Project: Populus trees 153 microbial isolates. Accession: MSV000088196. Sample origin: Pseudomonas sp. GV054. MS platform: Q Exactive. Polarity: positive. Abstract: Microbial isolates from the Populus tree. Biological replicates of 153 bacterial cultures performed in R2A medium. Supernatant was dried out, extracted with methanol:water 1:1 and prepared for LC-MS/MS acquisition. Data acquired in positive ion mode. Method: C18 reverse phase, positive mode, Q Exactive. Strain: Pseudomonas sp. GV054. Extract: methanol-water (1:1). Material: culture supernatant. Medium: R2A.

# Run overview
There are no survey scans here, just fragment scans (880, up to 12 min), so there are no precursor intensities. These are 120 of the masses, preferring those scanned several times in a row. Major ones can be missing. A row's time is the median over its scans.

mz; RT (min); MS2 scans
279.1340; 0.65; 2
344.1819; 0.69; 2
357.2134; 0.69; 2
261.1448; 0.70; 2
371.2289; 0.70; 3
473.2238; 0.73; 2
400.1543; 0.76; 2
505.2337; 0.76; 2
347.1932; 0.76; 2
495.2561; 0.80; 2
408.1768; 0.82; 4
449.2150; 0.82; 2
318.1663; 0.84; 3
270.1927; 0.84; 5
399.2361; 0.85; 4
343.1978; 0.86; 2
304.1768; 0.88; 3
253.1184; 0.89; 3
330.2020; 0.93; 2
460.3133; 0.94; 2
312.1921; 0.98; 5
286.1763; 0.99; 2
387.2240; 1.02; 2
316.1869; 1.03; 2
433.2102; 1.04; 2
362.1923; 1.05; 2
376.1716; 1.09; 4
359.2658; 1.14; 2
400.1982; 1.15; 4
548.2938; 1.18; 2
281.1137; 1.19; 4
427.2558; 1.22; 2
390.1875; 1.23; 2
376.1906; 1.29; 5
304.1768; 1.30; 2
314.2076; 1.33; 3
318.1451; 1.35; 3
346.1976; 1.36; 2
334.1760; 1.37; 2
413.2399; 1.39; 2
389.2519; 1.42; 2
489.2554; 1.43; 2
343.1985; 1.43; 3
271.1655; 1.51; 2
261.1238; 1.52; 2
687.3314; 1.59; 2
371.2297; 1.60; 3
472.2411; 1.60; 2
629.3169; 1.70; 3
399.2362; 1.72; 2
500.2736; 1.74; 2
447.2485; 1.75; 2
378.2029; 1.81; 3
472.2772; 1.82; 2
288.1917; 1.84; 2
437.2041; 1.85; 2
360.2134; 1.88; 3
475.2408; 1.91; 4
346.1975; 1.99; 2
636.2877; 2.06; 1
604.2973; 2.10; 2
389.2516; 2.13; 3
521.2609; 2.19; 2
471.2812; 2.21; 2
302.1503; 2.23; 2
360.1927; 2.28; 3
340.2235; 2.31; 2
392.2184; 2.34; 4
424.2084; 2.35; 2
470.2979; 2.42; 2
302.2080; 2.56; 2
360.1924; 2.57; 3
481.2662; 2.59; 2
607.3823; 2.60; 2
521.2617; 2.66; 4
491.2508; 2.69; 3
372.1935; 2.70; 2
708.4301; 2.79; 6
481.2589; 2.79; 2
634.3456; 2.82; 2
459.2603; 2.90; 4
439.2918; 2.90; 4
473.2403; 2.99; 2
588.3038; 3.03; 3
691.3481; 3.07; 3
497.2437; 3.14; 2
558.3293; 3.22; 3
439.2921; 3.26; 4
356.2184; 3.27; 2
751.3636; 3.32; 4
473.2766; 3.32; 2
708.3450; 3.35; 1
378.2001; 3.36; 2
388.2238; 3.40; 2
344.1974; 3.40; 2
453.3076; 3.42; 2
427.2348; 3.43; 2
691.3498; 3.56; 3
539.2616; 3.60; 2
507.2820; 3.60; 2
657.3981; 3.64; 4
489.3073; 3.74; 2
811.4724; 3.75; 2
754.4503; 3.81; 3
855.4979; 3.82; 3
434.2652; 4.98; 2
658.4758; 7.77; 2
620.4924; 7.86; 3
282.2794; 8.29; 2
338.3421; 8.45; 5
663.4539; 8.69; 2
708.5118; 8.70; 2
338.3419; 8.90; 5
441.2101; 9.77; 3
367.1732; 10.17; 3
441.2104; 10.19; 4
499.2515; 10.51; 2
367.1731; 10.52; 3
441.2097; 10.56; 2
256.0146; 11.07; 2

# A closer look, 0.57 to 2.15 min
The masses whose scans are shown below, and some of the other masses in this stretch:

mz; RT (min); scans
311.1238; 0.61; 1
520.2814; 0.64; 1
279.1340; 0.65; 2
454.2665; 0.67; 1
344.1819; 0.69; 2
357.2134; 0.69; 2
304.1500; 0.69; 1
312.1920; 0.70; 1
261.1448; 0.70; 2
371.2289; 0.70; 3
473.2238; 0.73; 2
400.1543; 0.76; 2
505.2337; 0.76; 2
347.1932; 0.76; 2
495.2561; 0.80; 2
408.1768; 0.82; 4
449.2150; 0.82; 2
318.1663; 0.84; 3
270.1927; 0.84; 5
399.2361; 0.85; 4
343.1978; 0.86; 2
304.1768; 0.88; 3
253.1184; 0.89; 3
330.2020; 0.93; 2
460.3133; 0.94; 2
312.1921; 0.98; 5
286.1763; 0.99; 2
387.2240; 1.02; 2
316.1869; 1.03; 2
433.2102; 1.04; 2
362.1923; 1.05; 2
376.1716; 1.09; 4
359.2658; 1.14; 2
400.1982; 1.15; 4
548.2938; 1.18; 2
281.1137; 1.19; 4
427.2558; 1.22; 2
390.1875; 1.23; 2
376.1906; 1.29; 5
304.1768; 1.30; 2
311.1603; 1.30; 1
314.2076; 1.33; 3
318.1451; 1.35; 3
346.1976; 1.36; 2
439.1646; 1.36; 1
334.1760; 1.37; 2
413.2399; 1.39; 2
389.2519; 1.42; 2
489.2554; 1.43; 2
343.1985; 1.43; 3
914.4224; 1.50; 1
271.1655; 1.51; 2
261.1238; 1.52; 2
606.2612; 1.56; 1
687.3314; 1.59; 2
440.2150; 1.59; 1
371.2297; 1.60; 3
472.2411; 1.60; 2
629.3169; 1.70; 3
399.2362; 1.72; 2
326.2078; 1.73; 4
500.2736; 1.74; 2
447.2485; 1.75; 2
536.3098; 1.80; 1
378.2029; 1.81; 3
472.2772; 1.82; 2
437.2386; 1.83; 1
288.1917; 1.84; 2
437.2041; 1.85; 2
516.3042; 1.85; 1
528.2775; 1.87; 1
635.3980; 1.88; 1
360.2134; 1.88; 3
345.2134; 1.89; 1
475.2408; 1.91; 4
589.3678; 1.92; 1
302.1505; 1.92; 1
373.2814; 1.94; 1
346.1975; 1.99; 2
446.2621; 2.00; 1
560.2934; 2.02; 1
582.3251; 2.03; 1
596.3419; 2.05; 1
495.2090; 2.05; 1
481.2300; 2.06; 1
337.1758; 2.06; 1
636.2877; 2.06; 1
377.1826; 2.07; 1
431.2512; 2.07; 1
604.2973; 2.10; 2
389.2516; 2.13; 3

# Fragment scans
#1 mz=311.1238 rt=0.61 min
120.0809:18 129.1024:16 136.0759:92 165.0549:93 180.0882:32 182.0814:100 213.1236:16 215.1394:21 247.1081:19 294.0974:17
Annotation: Likely Glutamyltyrosine, NC(CCC(=O)NC(Cc1ccc(O)cc1)C(=O)O)C(=O)O (C14H18N2O6, [M+H]+).
Annotated peaks: 136.0759: C8H10NO+ tyrosine immonium | 165.0549: C9H9O3+ (C5H10N2O3 lost) | 182.0814: C9H12NO3+ (C5H7NO3 lost) | 213.1236: C10H17N2O3+ (C4H2O3 lost) | 247.1081: C13H15N2O3+ (CH2O2 + H2O lost) | 294.0974: C14H16NO6+ (NH3 lost)
Candidates for C14H18N2O6 [M+H]+, with the chance of each: Glutamyltyrosine, NC(CCC(=O)NC(Cc1ccc(O)cc1)C(=O)O)C(=O)O: 0.88 | something else: 0.12

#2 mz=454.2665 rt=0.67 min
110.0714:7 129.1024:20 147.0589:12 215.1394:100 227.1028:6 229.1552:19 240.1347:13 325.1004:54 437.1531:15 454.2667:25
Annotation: Fragments with one fitting formula: 110.0714 C5H8N3+.

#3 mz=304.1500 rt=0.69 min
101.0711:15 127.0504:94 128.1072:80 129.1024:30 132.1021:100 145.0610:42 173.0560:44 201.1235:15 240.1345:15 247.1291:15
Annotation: C12H22N3O6+; most likely C12H21N3O6 as [M+H]+. No structure assigned.
Annotated peaks: 101.0711: C4H9N2O+ | 127.0504: C5H7N2O2+ (C7H15NO4 lost) | 128.1072: C7H14NO+ (C5H8N2O5 lost) | 132.1021: C6H14NO2+ (C6H8N2O4 lost) | 145.0610: C5H9N2O3+ (C7H13NO3 lost) | 173.0560: C6H9N2O4+ (C6H13NO2 lost) | 201.1235: C9H17N2O3+ (C3H5NO3 lost) | 240.1345: C11H18N3O3+ (CH2O2 + H2O lost) | 247.1291: C10H19N2O5+ (C2H3NO lost)

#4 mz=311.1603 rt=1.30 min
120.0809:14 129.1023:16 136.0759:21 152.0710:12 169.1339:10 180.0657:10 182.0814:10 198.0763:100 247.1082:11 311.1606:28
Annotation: Tentative composition C15H23N2O5+.
Annotated peaks: 136.0759: C8H10NO+ (C7H13NO4 lost) | 152.0710: C8H10NO2+ (C7H13NO3 lost) | 169.1339: C9H17N2O+ (C6H6O4 lost) | 180.0657: C9H10NO3+ (C6H13NO2 lost) | 182.0814: C9H12NO3+ (C6H11NO2 lost) | 198.0763: C9H12NO4+ (C6H11NO lost) | 247.1082: C13H15N2O3+ | 311.1606: precursor
Candidates for C15H22N2O5 [M+H]+, with the chance of each: CC(C)CC(N)C(=O)NC(Cc1ccc(O)c(O)c1)C(=O)O: 0.13 | something else: 0.87

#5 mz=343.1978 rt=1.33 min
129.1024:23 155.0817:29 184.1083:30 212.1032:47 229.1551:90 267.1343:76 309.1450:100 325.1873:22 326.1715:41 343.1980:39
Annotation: C15H27N4O5+; most likely C15H26N4O5 as [M+H]+. No structure assigned.
Annotated peaks: 155.0817: C7H11N2O2+ (C8H16N2O3 lost) | 184.1083: C8H14N3O2+ (C7H13NO3 lost) | 212.1032: C9H14N3O3+ (C6H13NO2 lost) | 229.1551: C11H21N2O3+ (C4H6N2O2 lost) | 267.1343: C13H19N2O4+ (C2H8N2O lost) | 325.1873: C15H25N4O4+ (H2O lost) | 326.1715: C15H24N3O5+ (NH3 lost) | 343.1980: precursor

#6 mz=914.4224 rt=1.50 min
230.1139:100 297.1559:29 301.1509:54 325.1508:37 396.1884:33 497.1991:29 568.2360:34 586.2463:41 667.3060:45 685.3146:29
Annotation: Unassigned.

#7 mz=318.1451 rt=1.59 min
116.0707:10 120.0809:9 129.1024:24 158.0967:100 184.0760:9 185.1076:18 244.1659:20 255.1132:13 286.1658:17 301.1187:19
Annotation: C16H20N3O4+; most likely C16H19N3O4 as [M+H]+. No structure assigned.
Annotated peaks: 116.0707: C5H10NO2+ | 158.0967: C11H12N+ (C5H8N2O4 lost) | 184.0760: C12H10NO+ (C4H10N2O3 lost) | 185.1076: C12H13N2+ (C4H7NO4 lost) | 255.1132: C15H15N2O2+ (CH5NO2 lost) | 301.1187: C16H17N2O4+ (NH3 lost)

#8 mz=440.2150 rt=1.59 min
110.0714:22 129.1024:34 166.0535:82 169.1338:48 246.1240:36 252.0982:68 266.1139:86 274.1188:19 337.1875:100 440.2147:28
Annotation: C19H30N5O7+; most likely C19H29N5O7 as [M+H]+. No structure assigned.
Annotated peaks: 110.0714: C5H8N3+ | 166.0535: C11H6N2+• | 169.1338: C9H17N2O+ | 246.1240: C13H16N3O2+ (C6H14N2O5 lost) | 252.0982: C11H14N3O4+ (C8H16N2O3 lost) | 266.1139: C12H16N3O4+ (C7H14N2O3 lost) | 274.1188: C14H16N3O3+ (C5H14N2O4 lost) | 337.1875: C16H25N4O4+ (C3H5NO3 lost) | 440.2147: precursor

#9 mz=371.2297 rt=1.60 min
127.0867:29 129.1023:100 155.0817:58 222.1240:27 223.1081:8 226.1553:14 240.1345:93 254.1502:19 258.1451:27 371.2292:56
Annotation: C17H31N4O5+; most likely C17H30N4O5 as [M+H]+. No structure assigned. Likely class: Polypeptides.
Annotated peaks: 127.0867: C6H11N2O+ | 155.0817: C7H11N2O2+ | 222.1240: C11H16N3O2+ (C6H15NO3 lost) | 223.1081: C11H15N2O3+ (C6H16N2O2 lost) | 226.1553: C11H20N3O2+ (C6H11NO3 lost) | 240.1345: C11H18N3O3+ (C6H13NO2 lost) | 254.1502: C12H20N3O3+ (C5H11NO2 lost) | 258.1451: C11H20N3O4+ (C6H11NO lost) | 371.2292: precursor

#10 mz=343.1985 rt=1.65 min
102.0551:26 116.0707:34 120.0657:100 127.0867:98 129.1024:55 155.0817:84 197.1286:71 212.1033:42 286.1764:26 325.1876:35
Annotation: C15H27N4O5+; most likely C15H26N4O5 as [M+H]+. No structure assigned.
Annotated peaks: 102.0551: C4H8NO2+ | 116.0707: C5H10NO2+ | 127.0867: C6H11N2O+ | 155.0817: C7H11N2O2+ (C8H16N2O3 lost) | 197.1286: C10H17N2O2+ (C5H10N2O3 lost) | 212.1033: C9H14N3O3+ (C6H13NO2 lost) | 286.1764: C13H24N3O4+ (C2H3NO lost) | 325.1876: C15H25N4O4+ (H2O lost)

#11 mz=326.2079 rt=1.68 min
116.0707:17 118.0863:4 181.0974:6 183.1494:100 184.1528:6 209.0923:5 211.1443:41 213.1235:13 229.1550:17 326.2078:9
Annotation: C16H28N3O4+; most likely C16H27N3O4 as [M+H]+. No structure assigned.
Annotated peaks: 116.0707: C5H10NO2+ | 181.0974: C9H13N2O2+ (C7H15NO2 lost) | 183.1494: C10H19N2O+ (C6H9NO3 lost) | 209.0923: C10H13N2O3+ (C6H15NO lost) | 211.1443: C11H19N2O2+ (C5H9NO2 lost) | 213.1235: C10H17N2O3+ (C6H11NO lost) | 229.1550: C11H21N2O3+ (C5H7NO lost) | 326.2078: precursor
Candidates for C16H27N3O4 [M+H]+, with the chance of each: Pro-Ile-Pro, CCC(C)C(NC(=O)C1CCCN1)C(=O)N1CCCC1C(=O)O: 0.47 | Pro-Leu-Pro, CC(C)CC(NC(=O)C1CCCN1)C(=O)N1CCCC1C(=O)O: 0.14 | something else: 0.39

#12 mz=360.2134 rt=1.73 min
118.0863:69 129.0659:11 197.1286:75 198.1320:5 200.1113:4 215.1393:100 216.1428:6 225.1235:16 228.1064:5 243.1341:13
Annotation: C16H30N3O6+; most likely C16H29N3O6 as [M+H]+. No structure assigned.
Annotated peaks: 118.0863: C5H12NO2+ | 129.0659: C5H9N2O2+ | 197.1286: C10H17N2O2+ (C6H13NO4 lost) | 215.1393: C10H19N2O3+ (C6H11NO3 lost) | 225.1235: C11H17N2O3+ (C5H13NO3 lost) | 243.1341: C11H19N2O4+ (C5H11NO2 lost)
Candidates for C16H29N3O6 [M+H]+, with the chance of each: Glu-Leu-Val, CC(C)CC(NC(=O)C(N)CCC(=O)O)C(=O)NC(C(=O)O)C(C)C: 0.20 | Glu-Ile-Val, CCC(C)C(NC(=O)C(N)CCC(=O)O)C(=O)NC(C(=O)O)C(C)C: 0.07 | something else: 0.73

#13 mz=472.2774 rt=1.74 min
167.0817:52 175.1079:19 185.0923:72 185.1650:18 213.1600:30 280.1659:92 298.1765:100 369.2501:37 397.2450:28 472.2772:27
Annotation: C21H38N5O7+; most likely C21H37N5O7 as [M+H]+. No structure assigned.
Annotated peaks: 167.0817: C8H11N2O2+ | 175.1079: C7H15N2O3+ | 185.0923: C8H13N2O3+ | 185.1650: C10H21N2O+ | 213.1600: C11H21N2O2+ | 280.1659: C14H22N3O3+ (C7H16N2O4 lost) | 298.1765: C14H24N3O4+ (C7H14N2O3 lost) | 369.2501: C18H33N4O4+ (C3H5NO3 lost) | 397.2450: C19H33N4O5+ (C2H5NO2 lost) | 472.2772: precursor

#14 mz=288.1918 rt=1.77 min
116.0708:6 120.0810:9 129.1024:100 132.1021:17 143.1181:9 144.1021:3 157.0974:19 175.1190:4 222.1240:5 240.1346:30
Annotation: C13H26N3O4+; most likely C13H25N3O4 as [M+H]+. No structure assigned.
Annotated peaks: 116.0708: C5H10NO2+ (C8H16N2O2 lost) | 132.1021: C6H14NO2+ (C7H12N2O2 lost) | 143.1181: C7H15N2O+ (C6H11NO3 lost) | 157.0974: C7H13N2O2+ (C6H13NO2 lost) | 222.1240: C11H16N3O2+ | 240.1346: C11H18N3O3+

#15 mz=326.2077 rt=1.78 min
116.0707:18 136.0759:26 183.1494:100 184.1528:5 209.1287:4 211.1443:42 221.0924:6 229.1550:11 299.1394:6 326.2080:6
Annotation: C16H28N3O4+; most likely C16H27N3O4 as [M+H]+. No structure assigned.
Annotated peaks: 116.0707: C5H10NO2+ | 136.0759: C8H10NO+ (C8H18N2O3 lost) | 183.1494: C10H19N2O+ (C6H9NO3 lost) | 211.1443: C11H19N2O2+ (C5H9NO2 lost) | 229.1550: C11H21N2O3+ (C5H7NO lost) | 326.2080: precursor

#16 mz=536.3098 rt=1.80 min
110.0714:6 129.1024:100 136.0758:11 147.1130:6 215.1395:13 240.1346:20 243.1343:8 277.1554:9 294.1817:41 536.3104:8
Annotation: C26H42N5O7+; most likely C26H41N5O7 as [M+H]+. No structure assigned.
Annotated peaks: 110.0714: C5H8N3+ | 136.0758: C8H10NO+ | 147.1130: C6H15N2O2+ | 215.1395: C10H19N2O3+ | 240.1346: C11H18N3O3+ | 243.1343: C11H19N2O4+ | 277.1554: C15H21N2O3+ | 294.1817: C15H24N3O3+ | 536.3104: precursor

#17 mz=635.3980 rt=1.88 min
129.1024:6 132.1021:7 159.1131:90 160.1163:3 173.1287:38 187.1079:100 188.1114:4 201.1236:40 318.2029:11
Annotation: The ion is C28H55N6O10+.
Annotated peaks: 132.1021: C6H14NO2+ | 159.1131: C7H15N2O2+ | 173.1287: C8H17N2O2+ | 187.1079: C8H15N2O3+ | 201.1236: C9H17N2O3+ | 318.2029: C14H28N3O5+

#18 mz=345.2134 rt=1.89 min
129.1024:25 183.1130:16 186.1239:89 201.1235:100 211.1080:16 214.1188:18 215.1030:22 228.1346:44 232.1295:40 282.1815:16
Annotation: C15H29N4O5+; most likely C15H28N4O5 as [M+H]+. No structure assigned.
Annotated peaks: 183.1130: C9H15N2O2+ (C6H14N2O3 lost) | 186.1239: C8H16N3O2+ (C7H13NO3 lost) | 201.1235: C9H17N2O3+ (C6H12N2O2 lost) | 211.1080: C10H15N2O3+ (C5H14N2O2 lost) | 214.1188: C9H16N3O3+ (C6H13NO2 lost) | 215.1030: C9H15N2O4+ (C6H14N2O lost) | 228.1346: C10H18N3O3+ (C5H11NO2 lost) | 232.1295: C9H18N3O4+ (C6H11NO lost) | 282.1815: C14H24N3O3+ (CH5NO2 lost)

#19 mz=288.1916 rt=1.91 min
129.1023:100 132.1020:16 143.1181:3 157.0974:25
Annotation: C13H26N3O4+; most likely C13H25N3O4 as [M+H]+. No structure assigned.
Annotated peaks: 132.1020: C6H14NO2+ (C7H12N2O2 lost) | 157.0974: C7H13N2O2+ (C6H13NO2 lost)
Candidates for C13H25N3O4 [M+H]+, with the chance of each: Gly-Val-Leu, CC(C)CC(NC(=O)C(NC(=O)CN)C(C)C)C(=O)O: 0.32 | Gly-Val-Ile, CCC(C)C(NC(=O)C(NC(=O)CN)C(C)C)C(=O)O: 0.07 | something else: 0.61

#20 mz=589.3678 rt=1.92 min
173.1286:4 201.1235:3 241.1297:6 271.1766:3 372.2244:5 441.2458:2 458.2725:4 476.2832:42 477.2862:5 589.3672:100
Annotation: C25H49N8O8+; most likely C25H48N8O8 as [M+H]+. No structure assigned.
Annotated peaks: 173.1286: C8H17N2O2+ | 201.1235: C9H17N2O3+ | 241.1297: C10H17N4O3+ | 271.1766: C12H23N4O3+ | 372.2244: C16H30N5O5+ | 458.2725: C19H36N7O6+ (C6H13NO2 lost) | 476.2832: C19H38N7O7+ (C6H11NO lost) | 589.3672: precursor

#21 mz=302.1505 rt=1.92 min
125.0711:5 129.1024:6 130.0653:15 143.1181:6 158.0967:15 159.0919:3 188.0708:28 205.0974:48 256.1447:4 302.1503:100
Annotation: C16H20N3O3+; most likely C16H19N3O3 as [M+H]+. No structure assigned.
Annotated peaks: 125.0711: C6H9N2O+ (C10H11NO2 lost) | 130.0653: C9H8N+ (C7H12N2O3 lost) | 143.1181: C7H15N2O+ (C9H5NO2 lost) | 158.0967: C11H12N+ (C5H8N2O3 lost) | 159.0919: C10H11N2+ (C6H9NO3 lost) | 188.0708: C11H10NO2+ (C5H10N2O lost) | 205.0974: C11H13N2O2+ (C5H7NO lost) | 256.1447: C15H18N3O+ (CH2O2 lost) | 302.1503: precursor
Candidates for C16H19N3O3 [M+H]+, with the chance of each: CC(NC(=O)C1Cc2c([nH]c3ccccc23)C(C)N1)C(=O)O (in silico): 0.07 | prolyltryptophan, O=C(O)C(Cc1c[nH]c2ccccc12)NC(=O)C1CCCN1: 0.06 | something else: 0.87

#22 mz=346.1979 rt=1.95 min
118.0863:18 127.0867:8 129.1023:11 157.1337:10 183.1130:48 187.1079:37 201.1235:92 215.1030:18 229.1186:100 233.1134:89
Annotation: C15H28N3O6+; most likely C15H27N3O6 as [M+H]+. No structure assigned.
Annotated peaks: 118.0863: C5H12NO2+ | 127.0867: C6H11N2O+ | 157.1337: C8H17N2O+ (C7H11NO5 lost) | 183.1130: C9H15N2O2+ (C6H13NO4 lost) | 187.1079: C8H15N2O3+ (C7H13NO3 lost) | 201.1235: C9H17N2O3+ (C6H11NO3 lost) | 215.1030: C9H15N2O4+ (C6H13NO2 lost) | 229.1186: C10H17N2O4+ (C5H11NO2 lost) | 233.1134: C9H17N2O5+ (C6H11NO lost)

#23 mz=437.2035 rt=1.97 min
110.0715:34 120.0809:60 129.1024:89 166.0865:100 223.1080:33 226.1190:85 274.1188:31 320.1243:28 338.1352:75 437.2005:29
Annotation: C20H29N4O7+; most likely C20H28N4O7 as [M+H]+. No structure assigned.
Annotated peaks: 110.0715: C5H8N3+ | 166.0865: C9H12NO2+ | 223.1080: C11H15N2O3+ | 226.1190: C10H16N3O3+ | 274.1188: C14H16N3O3+ (C6H13NO4 lost) | 320.1243: C15H18N3O5+ (C5H11NO2 lost) | 338.1352: C15H20N3O6+ (C5H9NO lost) | 437.2005: precursor

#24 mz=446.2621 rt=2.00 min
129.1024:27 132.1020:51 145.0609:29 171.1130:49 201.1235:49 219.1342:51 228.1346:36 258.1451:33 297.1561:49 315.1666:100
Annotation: C19H36N5O7+; most likely C19H35N5O7 as [M+H]+. No structure assigned. Likely class: Polypeptides.
Annotated peaks: 132.1020: C6H14NO2+ | 145.0609: C5H9N2O3+ | 171.1130: C8H15N2O2+ | 201.1235: C9H17N2O3+ | 219.1342: C9H19N2O4+ | 228.1346: C10H18N3O3+ | 258.1451: C11H20N3O4+ (C8H16N2O3 lost) | 297.1561: C13H21N4O4+ (C6H15NO3 lost) | 315.1666: C13H23N4O5+ (C6H13NO2 lost)

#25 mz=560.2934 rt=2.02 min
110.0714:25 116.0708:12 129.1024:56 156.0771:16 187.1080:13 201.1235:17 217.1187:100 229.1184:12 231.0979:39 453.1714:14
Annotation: C24H42N5O10+; most likely C24H41N5O10 as [M+H]+. No structure assigned. Likely class: Polypeptides.
Annotated peaks: 110.0714: C5H8N3+ | 116.0708: C5H10NO2+ | 156.0771: C6H10N3O2+ | 187.1080: C8H15N2O3+ | 201.1235: C9H17N2O3+ | 217.1187: C9H17N2O4+ | 229.1184: C10H17N2O4+ | 231.0979: C9H15N2O5+

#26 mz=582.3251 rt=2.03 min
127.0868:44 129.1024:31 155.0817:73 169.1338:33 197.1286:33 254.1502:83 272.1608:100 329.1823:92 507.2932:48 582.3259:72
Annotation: C26H44N7O8+; most likely C26H43N7O8 as [M+H]+. No structure assigned.
Annotated peaks: 127.0868: C6H11N2O+ | 155.0817: C7H11N2O2+ | 169.1338: C9H17N2O+ | 197.1286: C10H17N2O2+ | 254.1502: C12H20N3O3+ | 272.1608: C12H22N3O4+ | 329.1823: C14H25N4O5+ | 507.2932: C24H39N6O6+ (C2H5NO2 lost) | 582.3259: precursor

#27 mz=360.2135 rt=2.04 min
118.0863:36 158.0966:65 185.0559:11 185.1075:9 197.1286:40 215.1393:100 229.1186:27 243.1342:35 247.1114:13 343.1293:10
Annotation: C16H30N3O6+; most likely C16H29N3O6 as [M+H]+. No structure assigned.
Annotated peaks: 118.0863: C5H12NO2+ | 158.0966: C11H12N+ | 185.0559: C7H9N2O4+ (C9H21NO2 lost) | 185.1075: C12H13N2+ | 197.1286: C10H17N2O2+ (C6H13NO4 lost) | 215.1393: C10H19N2O3+ (C6H11NO3 lost) | 229.1186: C10H17N2O4+ (C6H13NO2 lost) | 243.1342: C11H19N2O4+ (C5H11NO2 lost)

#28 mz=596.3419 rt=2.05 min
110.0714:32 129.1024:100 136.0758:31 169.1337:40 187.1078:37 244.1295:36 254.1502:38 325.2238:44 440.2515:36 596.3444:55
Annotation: Fragments with one fitting formula: 169.1337 C9H17N2O+, 136.0758 C8H10NO+, 110.0714 C5H8N3+. Often a marker: 136.0758 (tyrosine immonium), 110.0714 (histidine immonium); isomers are possible.

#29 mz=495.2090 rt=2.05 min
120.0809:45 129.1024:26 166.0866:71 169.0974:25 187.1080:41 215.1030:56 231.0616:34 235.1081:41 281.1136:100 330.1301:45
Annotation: C22H31N4O9+; most likely C22H30N4O9 as [M+H]+. No structure assigned.
Annotated peaks: 166.0866: C9H12NO2+ | 169.0974: C8H13N2O2+ | 187.1080: C8H15N2O3+ | 215.1030: C9H15N2O4+ | 231.0616: C8H11N2O6+ | 235.1081: C12H15N2O3+ | 281.1136: C13H17N2O5+ | 330.1301: C13H20N3O7+ (C9H11NO2 lost)
Candidates for C22H30N4O9 [M+H]+, with the chance of each: CC(C)C(N)C(=O)NC(CC(=O)O)C(=O)NC(CC(=O)O)C(=O)NC(Cc1ccccc1)C(=O)O (in silico): 0.16 | something else: 0.84

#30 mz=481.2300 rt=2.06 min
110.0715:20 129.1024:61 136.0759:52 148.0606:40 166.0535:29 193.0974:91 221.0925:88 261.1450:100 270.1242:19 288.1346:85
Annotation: C22H33N4O8+; most likely C22H32N4O8 as [M+H]+. No structure assigned. A better scan would help confirm this.
Annotated peaks: 110.0715: C5H8N3+ | 136.0759: C8H10NO+ | 148.0606: C5H10NO4+ | 166.0535: C11H6N2+• | 193.0974: C10H13N2O2+ | 221.0925: C11H13N2O3+ | 261.1450: C11H21N2O5+ | 270.1242: C15H16N3O2+ | 288.1346: C15H18N3O3+ (C7H15NO5 lost)

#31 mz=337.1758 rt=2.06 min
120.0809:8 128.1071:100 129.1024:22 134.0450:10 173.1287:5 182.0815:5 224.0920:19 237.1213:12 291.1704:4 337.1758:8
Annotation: C17H25N2O5+; most likely C17H24N2O5 as [M+H]+. No structure assigned.
Annotated peaks: 128.1071: C7H14NO+ | 134.0450: C4H8NO4+ | 173.1287: C8H17N2O2+ (C9H8O3 lost) | 182.0815: C9H12NO3+ (C8H13NO2 lost) | 224.0920: C11H14NO4+ (C6H11NO lost) | 291.1704: C16H23N2O3+ (CH2O2 lost) | 337.1758: precursor

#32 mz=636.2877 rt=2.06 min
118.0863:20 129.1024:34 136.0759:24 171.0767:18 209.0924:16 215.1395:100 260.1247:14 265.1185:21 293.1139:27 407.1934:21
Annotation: C29H42N5O11+; most likely C29H41N5O11 as [M+H]+. No structure assigned. Likely class: Polypeptides.
Annotated peaks: 118.0863: C5H12NO2+ | 136.0759: C8H10NO+ | 171.0767: C7H11N2O3+ | 209.0924: C10H13N2O3+ | 215.1395: C10H19N2O3+ | 260.1247: C10H18N3O5+ | 265.1185: C13H17N2O4+ | 293.1139: C14H17N2O5+ | 407.1934: C19H27N4O6+
Candidates for C29H41N5O11 [M+H]+, with the chance of each: CC(C)C(NC(=O)C1CCCN1C(=O)C(CCC(=O)O)NC(=O)C(CCC(=O)O)NC(=O)C(N)Cc1ccc(O)cc1)C(=O)O (in silico): 0.16 | something else: 0.84

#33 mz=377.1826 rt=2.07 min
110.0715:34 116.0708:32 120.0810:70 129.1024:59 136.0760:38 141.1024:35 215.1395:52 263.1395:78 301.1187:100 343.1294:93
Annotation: [M+H]+ of C18H24N4O5; a weak lead is Asn-Pro-Phe, NC(=O)CC(N)C(=O)N1CCCC1C(=O)NC(Cc1ccccc1)C(=O)O or something close to it.
Annotated peaks: 110.0715: C5H8N3+ | 116.0708: C5H10NO2+ | 136.0760: C8H10NO+ | 141.1024: C7H13N2O+ | 215.1395: C10H19N2O3+ (C8H6N2O2 lost) | 263.1395: C14H19N2O3+ (C4H6N2O2 lost) | 301.1187: C16H17N2O4+ (C2H8N2O lost)
Candidates for C18H24N4O5 [M+H]+, with the chance of each: Asn-Pro-Phe, NC(=O)CC(N)C(=O)N1CCCC1C(=O)NC(Cc1ccccc1)C(=O)O: 0.20 | something else: 0.80

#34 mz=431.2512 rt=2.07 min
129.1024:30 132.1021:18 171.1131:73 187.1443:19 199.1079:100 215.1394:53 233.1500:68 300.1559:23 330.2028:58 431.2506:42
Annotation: C19H35N4O7+; most likely C19H34N4O7 as [M+H]+. No structure assigned. Likely class: Polypeptides.
Annotated peaks: 132.1021: C6H14NO2+ | 171.1131: C8H15N2O2+ | 187.1443: C9H19N2O2+ | 199.1079: C9H15N2O3+ | 215.1394: C10H19N2O3+ | 233.1500: C10H21N2O4+ (C9H14N2O3 lost) | 300.1559: C13H22N3O5+ (C6H13NO2 lost) | 330.2028: C15H28N3O5+ (C4H7NO2 lost) | 431.2506: precursor

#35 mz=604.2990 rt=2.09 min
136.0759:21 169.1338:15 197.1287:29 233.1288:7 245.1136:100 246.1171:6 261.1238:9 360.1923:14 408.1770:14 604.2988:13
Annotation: C29H42N5O9+; most likely C29H41N5O9 as [M+H]+. No structure assigned. Likely class: Polypeptides.
Annotated peaks: 136.0759: C8H10NO+ | 169.1338: C9H17N2O+ | 197.1287: C10H17N2O2+ | 233.1288: C13H17N2O2+ | 245.1136: C10H17N2O5+ | 261.1238: C14H17N2O3+ | 360.1923: C19H26N3O4+ | 408.1770: C19H26N3O7+ (C10H16N2O2 lost) | 604.2988: precursor
Candidates for C29H41N5O9 [M+H]+, with the chance of each: CC(C)C(N)C(=O)N1CCCC1C(=O)NC(Cc1ccc(O)cc1)C(=O)N1CCCC1C(=O)NC(CCC(=O)O)C(=O)O (in silico): 0.22 | something else: 0.78

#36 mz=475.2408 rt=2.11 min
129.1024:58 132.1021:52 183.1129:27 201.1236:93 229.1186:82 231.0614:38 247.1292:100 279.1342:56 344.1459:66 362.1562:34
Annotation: C20H35N4O9+; most likely C20H34N4O9 as [M+H]+. No structure assigned.
Annotated peaks: 132.1021: C6H14NO2+ | 183.1129: C9H15N2O2+ | 201.1236: C9H17N2O3+ | 229.1186: C10H17N2O4+ | 231.0614: C8H11N2O6+ | 247.1292: C10H19N2O5+ | 279.1342: C14H19N2O4+ (C6H16N2O5 lost) | 344.1459: C14H22N3O7+ (C6H13NO2 lost) | 362.1562: C14H24N3O8+ (C6H11NO lost)

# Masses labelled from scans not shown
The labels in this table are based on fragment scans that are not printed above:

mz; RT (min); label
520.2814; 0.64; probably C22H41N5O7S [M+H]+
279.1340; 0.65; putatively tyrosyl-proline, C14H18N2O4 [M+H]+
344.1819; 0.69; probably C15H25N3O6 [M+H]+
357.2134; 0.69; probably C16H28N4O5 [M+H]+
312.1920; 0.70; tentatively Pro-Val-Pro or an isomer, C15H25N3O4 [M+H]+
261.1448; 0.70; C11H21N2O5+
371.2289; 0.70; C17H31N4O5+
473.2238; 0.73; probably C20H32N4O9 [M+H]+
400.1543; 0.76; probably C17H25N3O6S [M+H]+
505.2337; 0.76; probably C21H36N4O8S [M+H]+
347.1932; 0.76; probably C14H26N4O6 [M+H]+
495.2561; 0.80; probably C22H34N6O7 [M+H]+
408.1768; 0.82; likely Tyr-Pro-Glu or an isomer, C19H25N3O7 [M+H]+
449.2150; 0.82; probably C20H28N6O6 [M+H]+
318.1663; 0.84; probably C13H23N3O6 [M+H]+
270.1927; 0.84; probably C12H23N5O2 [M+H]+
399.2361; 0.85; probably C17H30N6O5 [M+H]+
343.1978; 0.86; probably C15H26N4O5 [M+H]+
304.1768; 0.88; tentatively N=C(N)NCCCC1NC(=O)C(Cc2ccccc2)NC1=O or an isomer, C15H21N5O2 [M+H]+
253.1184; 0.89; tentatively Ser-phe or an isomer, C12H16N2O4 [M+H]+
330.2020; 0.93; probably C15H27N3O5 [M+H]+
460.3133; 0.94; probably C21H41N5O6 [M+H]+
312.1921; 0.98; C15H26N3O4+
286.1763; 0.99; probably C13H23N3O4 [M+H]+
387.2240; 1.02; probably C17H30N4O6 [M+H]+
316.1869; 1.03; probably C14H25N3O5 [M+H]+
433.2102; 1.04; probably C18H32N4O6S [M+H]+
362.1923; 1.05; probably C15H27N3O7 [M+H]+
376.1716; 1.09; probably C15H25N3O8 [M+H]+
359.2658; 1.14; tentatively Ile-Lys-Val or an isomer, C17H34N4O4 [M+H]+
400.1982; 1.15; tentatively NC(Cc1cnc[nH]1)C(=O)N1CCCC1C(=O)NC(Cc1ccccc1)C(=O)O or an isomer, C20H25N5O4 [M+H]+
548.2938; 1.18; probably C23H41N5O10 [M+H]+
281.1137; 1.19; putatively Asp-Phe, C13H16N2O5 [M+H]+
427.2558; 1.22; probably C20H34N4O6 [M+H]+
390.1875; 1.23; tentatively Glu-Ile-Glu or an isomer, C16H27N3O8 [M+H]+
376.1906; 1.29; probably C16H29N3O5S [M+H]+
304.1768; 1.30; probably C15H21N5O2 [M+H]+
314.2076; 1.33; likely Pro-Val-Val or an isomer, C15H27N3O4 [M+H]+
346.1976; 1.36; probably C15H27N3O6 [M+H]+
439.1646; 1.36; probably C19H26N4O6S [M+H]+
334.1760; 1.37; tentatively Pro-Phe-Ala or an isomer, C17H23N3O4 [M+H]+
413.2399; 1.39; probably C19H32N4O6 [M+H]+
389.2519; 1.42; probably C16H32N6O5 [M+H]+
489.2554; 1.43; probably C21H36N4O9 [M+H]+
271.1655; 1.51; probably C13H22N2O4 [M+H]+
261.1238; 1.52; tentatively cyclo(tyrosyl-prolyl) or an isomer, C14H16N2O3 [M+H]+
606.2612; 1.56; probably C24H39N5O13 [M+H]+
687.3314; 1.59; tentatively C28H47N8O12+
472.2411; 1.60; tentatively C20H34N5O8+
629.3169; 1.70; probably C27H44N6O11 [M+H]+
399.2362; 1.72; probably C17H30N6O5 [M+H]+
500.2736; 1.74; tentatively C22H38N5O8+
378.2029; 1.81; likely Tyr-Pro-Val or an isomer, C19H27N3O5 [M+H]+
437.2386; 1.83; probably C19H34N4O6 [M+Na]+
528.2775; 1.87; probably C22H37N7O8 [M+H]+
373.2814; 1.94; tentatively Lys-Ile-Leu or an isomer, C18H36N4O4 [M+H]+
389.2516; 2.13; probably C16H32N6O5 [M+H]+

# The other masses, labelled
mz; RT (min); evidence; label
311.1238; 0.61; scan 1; likely Glutamyltyrosine, C14H18N2O6 [M+H]+
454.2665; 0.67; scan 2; unassigned
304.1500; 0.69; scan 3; probably C12H21N3O6 [M+H]+
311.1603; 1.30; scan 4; tentatively C15H23N2O5+
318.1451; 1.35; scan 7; probably C16H19N3O4 [M+H]+
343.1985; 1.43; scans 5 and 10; probably C15H26N4O5 [M+H]+
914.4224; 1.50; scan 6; unassigned
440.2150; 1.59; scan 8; probably C19H29N5O7 [M+H]+
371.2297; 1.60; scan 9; probably C17H30N4O5 [M+H]+
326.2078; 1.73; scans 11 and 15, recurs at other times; probably C16H27N3O4 [M+H]+ (perhaps background, or a peak's tail)
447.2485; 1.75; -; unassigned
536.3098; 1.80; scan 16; probably C26H41N5O7 [M+H]+
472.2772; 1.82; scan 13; probably C21H37N5O7 [M+H]+
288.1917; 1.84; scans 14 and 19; probably C13H25N3O4 [M+H]+
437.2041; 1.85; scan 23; probably C20H28N4O7 [M+H]+
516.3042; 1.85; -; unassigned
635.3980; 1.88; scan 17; C28H55N6O10+
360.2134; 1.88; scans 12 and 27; probably C16H29N3O6 [M+H]+
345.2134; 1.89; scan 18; probably C15H28N4O5 [M+H]+
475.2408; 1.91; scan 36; probably C20H34N4O9 [M+H]+
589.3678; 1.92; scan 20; probably C25H48N8O8 [M+H]+
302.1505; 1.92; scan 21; probably C16H19N3O3 [M+H]+
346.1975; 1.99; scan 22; probably C15H27N3O6 [M+H]+
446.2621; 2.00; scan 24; probably C19H35N5O7 [M+H]+
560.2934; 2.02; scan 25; probably C24H41N5O10 [M+H]+
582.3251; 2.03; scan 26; probably C26H43N7O8 [M+H]+
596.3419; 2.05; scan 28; unassigned
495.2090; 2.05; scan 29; probably C22H30N4O9 [M+H]+
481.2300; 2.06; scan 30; probably C22H32N4O8 [M+H]+
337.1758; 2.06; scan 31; probably C17H24N2O5 [M+H]+
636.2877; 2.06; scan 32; probably C29H41N5O11 [M+H]+
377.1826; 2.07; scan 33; tentatively Asn-Pro-Phe or an isomer, C18H24N4O5 [M+H]+
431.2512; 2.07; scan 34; probably C19H34N4O7 [M+H]+
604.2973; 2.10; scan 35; probably C29H41N5O9 [M+H]+